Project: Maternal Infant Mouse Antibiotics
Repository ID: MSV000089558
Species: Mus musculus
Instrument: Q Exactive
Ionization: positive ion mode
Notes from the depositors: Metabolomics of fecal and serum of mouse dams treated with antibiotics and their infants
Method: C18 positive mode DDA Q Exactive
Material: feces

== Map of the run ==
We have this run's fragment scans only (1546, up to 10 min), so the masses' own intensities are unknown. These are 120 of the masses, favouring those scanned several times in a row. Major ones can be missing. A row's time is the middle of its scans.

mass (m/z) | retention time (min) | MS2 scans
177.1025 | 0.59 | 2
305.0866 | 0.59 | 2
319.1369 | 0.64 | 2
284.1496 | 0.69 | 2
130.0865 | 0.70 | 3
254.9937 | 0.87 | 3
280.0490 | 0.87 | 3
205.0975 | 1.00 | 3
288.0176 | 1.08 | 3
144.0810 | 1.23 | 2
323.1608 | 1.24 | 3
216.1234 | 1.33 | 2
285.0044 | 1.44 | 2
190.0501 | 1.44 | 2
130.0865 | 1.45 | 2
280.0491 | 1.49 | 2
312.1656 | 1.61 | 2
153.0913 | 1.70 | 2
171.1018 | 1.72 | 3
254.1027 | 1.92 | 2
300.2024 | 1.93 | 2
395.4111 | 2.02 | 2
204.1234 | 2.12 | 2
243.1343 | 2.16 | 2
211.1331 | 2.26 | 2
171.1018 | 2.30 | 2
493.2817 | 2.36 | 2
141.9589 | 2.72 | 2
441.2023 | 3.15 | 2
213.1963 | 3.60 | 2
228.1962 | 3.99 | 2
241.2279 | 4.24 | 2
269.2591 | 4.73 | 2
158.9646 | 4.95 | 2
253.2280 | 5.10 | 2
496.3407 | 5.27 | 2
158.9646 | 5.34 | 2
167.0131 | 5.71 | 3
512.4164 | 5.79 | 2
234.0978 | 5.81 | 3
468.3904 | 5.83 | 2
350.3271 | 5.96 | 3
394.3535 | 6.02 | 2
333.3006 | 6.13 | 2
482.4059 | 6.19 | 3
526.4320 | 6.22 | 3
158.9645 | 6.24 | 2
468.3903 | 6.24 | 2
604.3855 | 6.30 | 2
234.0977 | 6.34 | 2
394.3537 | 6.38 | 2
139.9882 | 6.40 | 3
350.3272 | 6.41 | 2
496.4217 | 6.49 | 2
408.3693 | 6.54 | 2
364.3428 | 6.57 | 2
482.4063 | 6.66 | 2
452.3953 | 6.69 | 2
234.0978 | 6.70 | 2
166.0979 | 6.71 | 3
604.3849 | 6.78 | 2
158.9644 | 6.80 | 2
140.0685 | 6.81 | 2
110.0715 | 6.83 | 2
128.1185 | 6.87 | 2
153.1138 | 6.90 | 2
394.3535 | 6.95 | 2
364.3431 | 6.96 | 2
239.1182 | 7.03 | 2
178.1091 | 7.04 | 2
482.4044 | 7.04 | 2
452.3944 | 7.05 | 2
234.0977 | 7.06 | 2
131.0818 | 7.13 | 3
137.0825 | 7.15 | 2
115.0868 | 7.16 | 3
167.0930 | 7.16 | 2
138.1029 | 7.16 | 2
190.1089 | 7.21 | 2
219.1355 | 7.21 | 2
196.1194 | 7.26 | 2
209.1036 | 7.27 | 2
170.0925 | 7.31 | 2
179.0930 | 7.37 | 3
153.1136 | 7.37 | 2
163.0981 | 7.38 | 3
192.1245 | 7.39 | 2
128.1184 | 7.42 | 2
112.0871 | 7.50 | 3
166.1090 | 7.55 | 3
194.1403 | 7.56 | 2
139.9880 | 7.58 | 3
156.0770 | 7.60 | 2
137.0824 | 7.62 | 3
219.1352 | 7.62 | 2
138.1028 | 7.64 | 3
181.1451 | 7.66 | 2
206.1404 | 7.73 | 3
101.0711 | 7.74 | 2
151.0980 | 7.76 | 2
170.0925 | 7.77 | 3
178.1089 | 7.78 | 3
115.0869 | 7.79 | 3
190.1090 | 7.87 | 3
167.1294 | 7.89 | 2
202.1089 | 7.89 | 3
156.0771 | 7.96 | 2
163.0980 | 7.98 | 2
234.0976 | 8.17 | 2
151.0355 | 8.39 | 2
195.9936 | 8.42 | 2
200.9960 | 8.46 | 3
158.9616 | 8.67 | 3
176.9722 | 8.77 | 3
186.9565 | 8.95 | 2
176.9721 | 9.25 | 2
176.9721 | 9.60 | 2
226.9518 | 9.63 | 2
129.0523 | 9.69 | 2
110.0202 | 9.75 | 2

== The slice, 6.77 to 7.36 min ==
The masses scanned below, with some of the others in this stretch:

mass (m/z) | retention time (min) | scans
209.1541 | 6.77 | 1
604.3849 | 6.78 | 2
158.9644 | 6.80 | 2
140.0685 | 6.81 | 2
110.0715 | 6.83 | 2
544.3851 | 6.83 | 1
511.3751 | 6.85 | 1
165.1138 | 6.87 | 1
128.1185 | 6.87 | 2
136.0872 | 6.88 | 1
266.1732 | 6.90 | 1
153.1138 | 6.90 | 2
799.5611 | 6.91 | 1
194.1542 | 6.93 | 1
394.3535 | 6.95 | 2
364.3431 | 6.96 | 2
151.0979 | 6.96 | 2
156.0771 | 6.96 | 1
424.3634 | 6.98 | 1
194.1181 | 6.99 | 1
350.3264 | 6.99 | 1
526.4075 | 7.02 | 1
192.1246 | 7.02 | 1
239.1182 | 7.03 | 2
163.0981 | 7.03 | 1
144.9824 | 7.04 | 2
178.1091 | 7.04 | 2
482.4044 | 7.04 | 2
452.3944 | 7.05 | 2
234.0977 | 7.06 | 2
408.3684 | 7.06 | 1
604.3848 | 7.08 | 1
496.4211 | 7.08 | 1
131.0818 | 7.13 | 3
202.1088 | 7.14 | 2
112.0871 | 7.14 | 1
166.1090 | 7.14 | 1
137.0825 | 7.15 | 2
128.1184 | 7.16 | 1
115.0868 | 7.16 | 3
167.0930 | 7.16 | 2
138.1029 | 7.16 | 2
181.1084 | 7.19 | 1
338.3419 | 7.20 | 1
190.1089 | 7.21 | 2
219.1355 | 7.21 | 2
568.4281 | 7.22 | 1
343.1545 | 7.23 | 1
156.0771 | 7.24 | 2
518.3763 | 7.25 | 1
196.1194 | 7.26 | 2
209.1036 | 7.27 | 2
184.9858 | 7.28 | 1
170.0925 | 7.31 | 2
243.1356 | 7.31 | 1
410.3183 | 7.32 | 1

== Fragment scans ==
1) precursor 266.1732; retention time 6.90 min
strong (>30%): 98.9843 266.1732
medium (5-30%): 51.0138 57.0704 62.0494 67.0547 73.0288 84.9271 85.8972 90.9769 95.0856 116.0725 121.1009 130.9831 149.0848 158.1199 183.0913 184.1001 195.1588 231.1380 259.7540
Ion formula C13H25NNaO3+; adduct and structure open. This ion alone may not settle the call.

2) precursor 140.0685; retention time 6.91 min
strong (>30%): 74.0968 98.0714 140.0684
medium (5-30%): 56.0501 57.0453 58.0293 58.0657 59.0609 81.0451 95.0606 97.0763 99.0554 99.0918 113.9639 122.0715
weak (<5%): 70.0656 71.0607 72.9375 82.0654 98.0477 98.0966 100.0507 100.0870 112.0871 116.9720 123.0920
Ion formula C5H11NNaO2+; adduct and structure open. This ion alone may not settle the call.

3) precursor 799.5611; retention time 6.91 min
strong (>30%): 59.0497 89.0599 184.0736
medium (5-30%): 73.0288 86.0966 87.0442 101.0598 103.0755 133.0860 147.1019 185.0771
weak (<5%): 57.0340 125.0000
Best ion formula, uncertain: C43H80N2O9P+.
Peaks:
- 57.0340 C3H5O+
- 59.0497 C3H7O+
- 73.0288 C3H5O2+
- 86.0966 C5H12N+
- 87.0442 C4H7O2+
- 101.0598 C5H9O2+
- 103.0755 C5H11O2+
- 125.0000 C2H6O4P+
- 147.1019 C7H15O3+
- 184.0736 C5H15NO4P+

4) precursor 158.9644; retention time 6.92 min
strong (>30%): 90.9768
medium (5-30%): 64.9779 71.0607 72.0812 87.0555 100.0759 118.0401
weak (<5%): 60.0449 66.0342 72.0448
Reads as salt cluster ion. This scan alone may not settle the call.

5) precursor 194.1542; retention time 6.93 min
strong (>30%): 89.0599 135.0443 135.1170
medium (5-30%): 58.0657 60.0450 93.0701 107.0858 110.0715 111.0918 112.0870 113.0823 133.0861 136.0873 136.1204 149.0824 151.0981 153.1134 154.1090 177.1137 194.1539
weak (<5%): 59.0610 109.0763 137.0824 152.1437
Likely formula C12H19NO ([M+H]+, ion C12H20NO+). This scan alone may not settle the call.
Peaks:
- 58.0657 C3H8N+
- 60.0450 C2H6NO+
- 93.0701 C7H9+
- 107.0858 C8H11+ (loss of C4H9NO)
- 135.1170 C10H15+ (loss of C2H5NO)
- 152.1437 C10H18N+ (loss of C2H2O)
- 194.1539 precursor

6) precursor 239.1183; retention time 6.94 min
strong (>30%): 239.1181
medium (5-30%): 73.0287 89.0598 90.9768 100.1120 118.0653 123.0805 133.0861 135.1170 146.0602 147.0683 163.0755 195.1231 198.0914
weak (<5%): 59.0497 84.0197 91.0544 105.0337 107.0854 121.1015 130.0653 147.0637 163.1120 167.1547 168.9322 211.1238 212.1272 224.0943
Best ion formula, uncertain: C15H15N2O+. This scan alone may not settle the call.
Peaks:
- 59.0497 C3H7O+
- 91.0544 C7H7+
- 105.0337 C7H5O+
- 107.0854 C8H11+
- 118.0653 C8H8N+
- 123.0805 C8H11O+
- 130.0653 C9H8N+
- 146.0602 C9H8NO+ (loss of C6H7N)
- 147.0683 C9H9NO+•
- 198.0914 C13H12NO+ (loss of C2H3N)
- 211.1238 C14H15N2+ (loss of CO)
- 224.0943 C14H12N2O+•
- 239.1181 precursor

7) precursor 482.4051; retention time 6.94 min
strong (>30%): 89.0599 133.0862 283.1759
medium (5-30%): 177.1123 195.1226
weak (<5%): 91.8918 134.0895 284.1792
Likely formula C25H52O7 ([M+NH4]+, ion C25H56NO7+). Class: Organooxygen compounds.
Peaks:
- 195.1226 C8H19O5+
- 283.1759 C12H27O7+
Chance of each structure for C25H52O7 [M+NH4]+:
- CCCCCCCCCCCCCOCCOCCOCCOCCOCCOCCO: 0.27
- CCCCCCCCCCCC(C)OCCOCCOCCOCCOCCOCCO (in silico): 0.08
- something else: 0.65

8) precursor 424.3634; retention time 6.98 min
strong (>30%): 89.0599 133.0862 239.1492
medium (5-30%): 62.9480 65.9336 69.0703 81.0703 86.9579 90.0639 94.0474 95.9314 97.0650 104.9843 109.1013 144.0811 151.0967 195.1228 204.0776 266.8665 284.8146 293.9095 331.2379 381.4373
Tentatively Laureth-5, CCCCCCCCCCCCOCCOCCOCCOCCOCCO or a related isomer (C22H46O6, [M+NH4]+). Class: Organooxygen compounds.
Peaks:
- 69.0703 C5H9+
- 81.0703 C6H9+
- 97.0650 C6H9O+
- 109.1013 C8H13+
- 151.0967 C6H15O4+
- 195.1228 C8H19O5+
- 239.1492 C10H23O6+

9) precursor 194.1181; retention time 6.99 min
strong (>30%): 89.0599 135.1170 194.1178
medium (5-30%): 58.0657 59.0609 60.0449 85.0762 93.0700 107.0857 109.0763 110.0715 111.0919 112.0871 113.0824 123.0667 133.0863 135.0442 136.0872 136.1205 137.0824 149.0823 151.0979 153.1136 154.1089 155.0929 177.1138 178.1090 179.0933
Best ion formula, uncertain: C11H16NO2+. This scan alone may not settle the call.
Peaks:
- 58.0657 C3H8N+
- 60.0449 C2H6NO+
- 93.0700 C7H9+
- 107.0857 C8H11+ (loss of C3H5NO2)
- 135.0442 C8H7O2+ (loss of C3H9N)
- 135.1170 C10H15+ (loss of CHNO2)
- 194.1178 precursor

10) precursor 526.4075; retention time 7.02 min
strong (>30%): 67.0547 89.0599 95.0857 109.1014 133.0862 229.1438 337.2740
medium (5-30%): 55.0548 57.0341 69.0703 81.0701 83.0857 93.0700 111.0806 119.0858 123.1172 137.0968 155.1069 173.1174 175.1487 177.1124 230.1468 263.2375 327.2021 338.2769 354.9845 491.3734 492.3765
Small ions: 173.1174 C9H17O3+, 155.1069 C9H15O2+, 137.0968 C9H13O+, 133.0862 C6H13O3+, 123.1172 C9H15+, 119.0858 C9H11+, 111.0806 C7H11O+, 109.1014 C8H13+, 95.0857 C7H11+, 93.0700 C7H9+, 89.0599 C4H9O2+, 83.0857 C6H11+, 81.0701 C6H9+, 69.0703 C5H9+, 67.0547 C5H7+, 55.0548 C4H7+.

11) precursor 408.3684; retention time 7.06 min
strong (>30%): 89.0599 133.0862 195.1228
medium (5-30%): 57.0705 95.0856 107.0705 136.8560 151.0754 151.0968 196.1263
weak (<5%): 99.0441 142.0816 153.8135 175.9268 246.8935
Likely formula C22H46O5 ([M+NH4]+, ion C22H50NO5+).
Peaks:
- 57.0705 C4H9+
- 95.0856 C7H11+
- 99.0441 C5H7O2+
- 107.0705 C4H11O3+
- 151.0968 C6H15O4+
- 195.1228 C8H19O5+
Chance of each structure for C22H46O5 [M+NH4]+:
- 2-[2-[2-(2-tetradecoxyethoxy)ethoxy]ethoxy]ethanol, CCCCCCCCCCCCCCOCCOCCOCCOCCO: 0.30
- CCCCCCCCCCCCC(C)OCCOCCOCCOCCO (in silico): 0.03
- something else: 0.67

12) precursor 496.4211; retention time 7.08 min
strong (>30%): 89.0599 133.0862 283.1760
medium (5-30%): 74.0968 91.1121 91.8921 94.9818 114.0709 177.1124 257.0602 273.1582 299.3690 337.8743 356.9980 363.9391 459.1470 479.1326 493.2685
Likely formula C26H54O7 ([M+NH4]+, ion C26H58NO7+).
Peaks:
- 283.1760 C12H27O7+

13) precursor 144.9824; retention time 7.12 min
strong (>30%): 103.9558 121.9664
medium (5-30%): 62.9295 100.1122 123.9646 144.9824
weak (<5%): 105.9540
Reads as inorganic or metal-containing ion.

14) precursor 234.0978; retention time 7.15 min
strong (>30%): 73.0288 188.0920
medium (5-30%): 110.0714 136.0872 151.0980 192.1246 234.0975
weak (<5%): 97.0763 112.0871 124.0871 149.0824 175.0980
Likely formula C9H15NO6 ([M+H]+, ion C9H16NO6+). Class: Carboxylic acids and derivatives. This scan alone may not settle the call.
Peaks:
- 73.0288 C3H5O2+
- 188.0920 C8H14NO4+ (loss of CH2O2)
- 234.0975 precursor
Chance of each structure for C9H15NO6 [M+H]+:
- 2-[bis(2-formyloxyethyl)amino]ethyl formate, O=COCCN(CCOC=O)CCOC=O: 0.41
- 3-[bis(2-formyloxyethyl)amino]propanoic acid, O=COCCN(CCOC=O)CCC(=O)O: 0.04
- something else: 0.55

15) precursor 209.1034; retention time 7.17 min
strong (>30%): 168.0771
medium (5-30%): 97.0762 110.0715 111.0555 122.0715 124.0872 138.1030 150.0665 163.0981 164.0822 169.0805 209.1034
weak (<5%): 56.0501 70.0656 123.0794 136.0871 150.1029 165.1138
Best ion formula, uncertain: C9H13N4O2+.
Peaks:
- 56.0501 C3H6N+
- 70.0656 C4H8N+
- 97.0762 C5H9N2+
- 110.0715 C5H8N3+ (loss of C4H5NO2)
- 111.0555 C5H7N2O+ (loss of C4H6N2O)
- 122.0715 C6H8N3+ (loss of C3H5NO2)
- 124.0872 C6H10N3+ (loss of C3H3NO2)
- 136.0871 C7H10N3+ (loss of C2H3NO2)
- 138.1030 C7H12N3+ (loss of C2HNO2)
- 150.0665 C7H8N3O+ (loss of C2H5NO)
- 150.1029 C8H12N3+ (loss of CHNO2)
- 163.0981 C8H11N4+ (loss of CH2O2)
- 164.0822 C8H10N3O+ (loss of CH3NO)
- 165.1138 C8H13N4+ (loss of CO2)
- 168.0771 C7H10N3O2+ (loss of C2H3N)
- 209.1034 precursor

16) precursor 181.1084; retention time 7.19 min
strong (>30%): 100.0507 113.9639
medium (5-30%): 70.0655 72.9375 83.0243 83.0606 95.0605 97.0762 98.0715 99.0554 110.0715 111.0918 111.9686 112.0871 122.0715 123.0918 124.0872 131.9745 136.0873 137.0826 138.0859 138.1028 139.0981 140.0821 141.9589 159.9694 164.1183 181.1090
Best ion formula, uncertain: C8H13N4O+. This ion alone may not settle the call.
Peaks:
- 70.0655 C4H8N+
- 83.0243 C3H3N2O+ (loss of C5H10N2)
- 83.0606 C4H7N2+ (loss of C4H6N2O)
- 95.0605 C5H7N2+ (loss of C3H6N2O)
- 97.0762 C5H9N2+ (loss of C3H4N2O)
- 98.0715 C4H8N3+ (loss of C4H5NO)
- 99.0554 C4H7N2O+ (loss of C4H6N2)
- 100.0507 C3H6N3O+ (loss of C5H7N)
- 110.0715 C5H8N3+ (loss of C3H5NO)
- 111.0918 C6H11N2+ (loss of C2H2N2O)
- 112.0871 C5H10N3+ (loss of C3H3NO)
- 122.0715 C6H8N3+ (loss of C2H5NO)
- 123.0918 C7H11N2+ (loss of CH2N2O)
- 124.0872 C6H10N3+ (loss of C2H3NO)
- 136.0873 C7H10N3+ (loss of CH3NO)
- 137.0826 C6H9N4+ (loss of C2H4O)
- 138.1028 C7H12N3+ (loss of HNCO)
- 139.0981 C6H11N4+ (loss of C2H2O)
- 140.0821 C6H10N3O+ (loss of C2H3N)
- 181.1090 precursor

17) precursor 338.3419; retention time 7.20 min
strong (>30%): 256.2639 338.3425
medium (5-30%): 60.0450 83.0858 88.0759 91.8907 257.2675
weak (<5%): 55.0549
Likely N-cyclohexylhexadecanamide, CCCCCCCCCCCCCCCC(=O)NC1CCCCC1 or a close isomer (C22H43NO, [M+H]+). Class: Fatty Acyls.
Peaks:
- 55.0549 C4H7+
- 60.0450 C2H6NO+
- 83.0858 C6H11+
- 88.0759 C4H10NO+
- 256.2639 C16H34NO+ (loss of C6H10)
- 338.3425 precursor

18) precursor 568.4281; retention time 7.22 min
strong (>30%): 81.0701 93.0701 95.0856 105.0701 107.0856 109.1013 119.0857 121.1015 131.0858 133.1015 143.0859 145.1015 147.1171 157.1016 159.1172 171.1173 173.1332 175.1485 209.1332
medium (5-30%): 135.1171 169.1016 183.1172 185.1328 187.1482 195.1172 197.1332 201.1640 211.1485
Best ion formula, uncertain: C36H59NO2P+. This ion alone may not settle the call.

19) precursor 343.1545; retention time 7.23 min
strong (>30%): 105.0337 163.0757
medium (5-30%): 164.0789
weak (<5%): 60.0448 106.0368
Tentatively Di(propylene glycol) dibenzoate, CC(COCC(C)OC(=O)c1ccccc1)OC(=O)c1ccccc1 (C20H22O5, [M+H]+).
Peaks:
- 105.0337 C7H5O+
- 163.0757 C10H11O2+
Chance of each structure for C20H22O5 [M+H]+:
- Di(propylene glycol) dibenzoate, CC(COCC(C)OC(=O)c1ccccc1)OC(=O)c1ccccc1: 0.61
- 2-(2-benzoyloxypropoxy)propyl benzoate, CC(COC(=O)c1ccccc1)OCC(C)OC(=O)c1ccccc1: 0.11
- 3-(3-benzoyloxypropoxy)propyl benzoate, O=C(OCCCOCCCOC(=O)c1ccccc1)c1ccccc1: 0.10
- 2-(1-benzoyloxypropan-2-yloxy)propyl benzoate, CC(COC(=O)c1ccccc1)OC(C)COC(=O)c1ccccc1: 0.09
- something else: 0.09

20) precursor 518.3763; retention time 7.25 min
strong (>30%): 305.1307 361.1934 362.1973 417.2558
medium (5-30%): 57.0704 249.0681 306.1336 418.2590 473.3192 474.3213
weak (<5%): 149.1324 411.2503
Candidate ion formulas, none certain: C31H53NO3P+, score 0.20. Losses from the precursor: C2H7N to 473.3192. Small ions: 57.0704 C4H9+.

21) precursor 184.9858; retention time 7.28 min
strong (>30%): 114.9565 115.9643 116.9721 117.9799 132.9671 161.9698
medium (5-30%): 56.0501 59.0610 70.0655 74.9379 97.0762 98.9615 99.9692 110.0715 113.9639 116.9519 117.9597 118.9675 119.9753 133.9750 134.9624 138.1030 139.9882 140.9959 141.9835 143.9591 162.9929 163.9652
Reads as inorganic or metal-containing ion. This scan alone may not settle the call.

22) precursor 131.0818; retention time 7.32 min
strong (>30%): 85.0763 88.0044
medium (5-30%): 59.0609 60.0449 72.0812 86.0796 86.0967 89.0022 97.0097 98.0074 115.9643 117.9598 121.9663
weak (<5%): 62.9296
Likely formula C5H10N2O2 ([M+H]+, ion C5H11N2O2+).
Peaks:
- 59.0609 C2H7N2+ (loss of C3H4O2)
- 60.0449 C2H6NO+ (loss of C3H5NO)
- 72.0812 C4H10N+ (loss of CHNO2)
- 85.0763 C4H9N2+ (loss of CH2O2)

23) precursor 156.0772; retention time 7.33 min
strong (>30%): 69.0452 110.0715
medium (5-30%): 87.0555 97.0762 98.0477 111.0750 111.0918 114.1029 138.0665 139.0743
[M+H]+ of C6H9N3O2, probably histidine, NC(Cc1c[nH]cn1)C(=O)O.
Peaks:
- 69.0452 C3H5N2+ (loss of C3H5NO2)
- 87.0555 C3H7N2O+ (loss of C3H3NO)
- 97.0762 C5H9N2+ (loss of CHNO2)
- 110.0715 C5H8N3+ histidine immonium
- 138.0665 C6H8N3O+ (loss of H2O)
- 139.0743 C6H9N3O+•
Chance of each structure for C6H9N3O2 [M+H]+:
- histidine, NC(Cc1c[nH]cn1)C(=O)O: 0.78
- something else: 0.22

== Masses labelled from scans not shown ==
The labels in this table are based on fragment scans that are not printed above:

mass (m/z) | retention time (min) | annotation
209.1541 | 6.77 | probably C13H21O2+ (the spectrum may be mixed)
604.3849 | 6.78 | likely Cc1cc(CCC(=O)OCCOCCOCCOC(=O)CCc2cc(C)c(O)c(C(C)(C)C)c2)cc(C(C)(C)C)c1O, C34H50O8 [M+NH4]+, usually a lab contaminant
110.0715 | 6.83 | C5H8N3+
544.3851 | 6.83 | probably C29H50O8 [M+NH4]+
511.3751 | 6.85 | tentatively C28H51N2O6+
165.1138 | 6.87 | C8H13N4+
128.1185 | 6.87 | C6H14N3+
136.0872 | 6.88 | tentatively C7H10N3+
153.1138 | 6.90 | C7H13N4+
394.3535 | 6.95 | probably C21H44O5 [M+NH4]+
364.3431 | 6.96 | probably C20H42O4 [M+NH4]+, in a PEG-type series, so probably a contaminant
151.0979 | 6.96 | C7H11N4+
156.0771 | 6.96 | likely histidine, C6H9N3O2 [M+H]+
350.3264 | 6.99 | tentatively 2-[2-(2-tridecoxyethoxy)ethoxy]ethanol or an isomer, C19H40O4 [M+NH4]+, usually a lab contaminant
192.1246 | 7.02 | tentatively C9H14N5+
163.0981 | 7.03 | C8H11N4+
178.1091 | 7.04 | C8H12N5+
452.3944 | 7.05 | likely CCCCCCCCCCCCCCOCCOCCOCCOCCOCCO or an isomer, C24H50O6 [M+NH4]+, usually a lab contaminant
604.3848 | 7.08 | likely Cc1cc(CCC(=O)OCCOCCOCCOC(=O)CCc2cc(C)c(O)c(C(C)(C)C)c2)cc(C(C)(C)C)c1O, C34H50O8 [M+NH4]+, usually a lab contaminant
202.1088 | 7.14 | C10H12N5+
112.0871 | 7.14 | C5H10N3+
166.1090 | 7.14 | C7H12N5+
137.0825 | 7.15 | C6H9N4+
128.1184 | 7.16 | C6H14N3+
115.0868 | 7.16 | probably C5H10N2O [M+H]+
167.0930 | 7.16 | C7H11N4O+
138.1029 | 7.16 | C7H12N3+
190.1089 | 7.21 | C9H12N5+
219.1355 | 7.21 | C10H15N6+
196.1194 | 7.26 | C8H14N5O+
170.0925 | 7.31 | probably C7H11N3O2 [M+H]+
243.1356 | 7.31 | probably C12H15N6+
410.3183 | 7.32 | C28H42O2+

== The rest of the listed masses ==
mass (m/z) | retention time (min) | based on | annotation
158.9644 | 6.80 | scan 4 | probably a salt cluster ion
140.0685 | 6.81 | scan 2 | probably C5H11NNaO2+
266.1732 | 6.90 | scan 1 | probably C13H25NNaO3+
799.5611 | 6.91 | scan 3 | tentatively C43H80N2O9P+
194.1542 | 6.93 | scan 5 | probably C12H19NO [M+H]+
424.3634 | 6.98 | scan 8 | tentatively Laureth-5 or an isomer, C22H46O6 [M+NH4]+, usually a lab contaminant
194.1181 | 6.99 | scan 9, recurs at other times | tentatively C11H16NO2+ (perhaps background, or a peak's tail)
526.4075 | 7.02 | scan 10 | unassigned
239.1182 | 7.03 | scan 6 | tentatively C15H15N2O+
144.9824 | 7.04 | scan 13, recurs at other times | probably an inorganic or metal-containing ion (perhaps background, or a peak's tail)
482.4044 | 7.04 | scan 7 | probably C25H52O7 [M+NH4]+
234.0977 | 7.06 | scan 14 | probably C9H15NO6 [M+H]+
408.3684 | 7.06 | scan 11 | probably C22H46O5 [M+NH4]+, in a PEG-type series, so probably a contaminant
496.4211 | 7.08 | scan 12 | probably C26H54O7 [M+NH4]+, in a PEG-type series, so probably a contaminant
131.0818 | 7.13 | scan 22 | probably C5H10N2O2 [M+H]+
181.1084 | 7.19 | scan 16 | tentatively C8H13N4O+
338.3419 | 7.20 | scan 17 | likely N-cyclohexylhexadecanamide or an isomer, C22H43NO [M+H]+, usually a lab contaminant
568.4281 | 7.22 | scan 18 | tentatively C36H59NO2P+
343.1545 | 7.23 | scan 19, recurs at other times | tentatively Di(propylene glycol) dibenzoate, C20H22O5 [M+H]+, usually a lab contaminant (perhaps background, or a peak's tail)
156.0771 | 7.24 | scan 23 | likely histidine, C6H9N3O2 [M+H]+
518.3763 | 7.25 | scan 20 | unassigned
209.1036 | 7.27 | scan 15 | tentatively C9H13N4O2+
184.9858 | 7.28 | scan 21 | probably an inorganic or metal-containing ion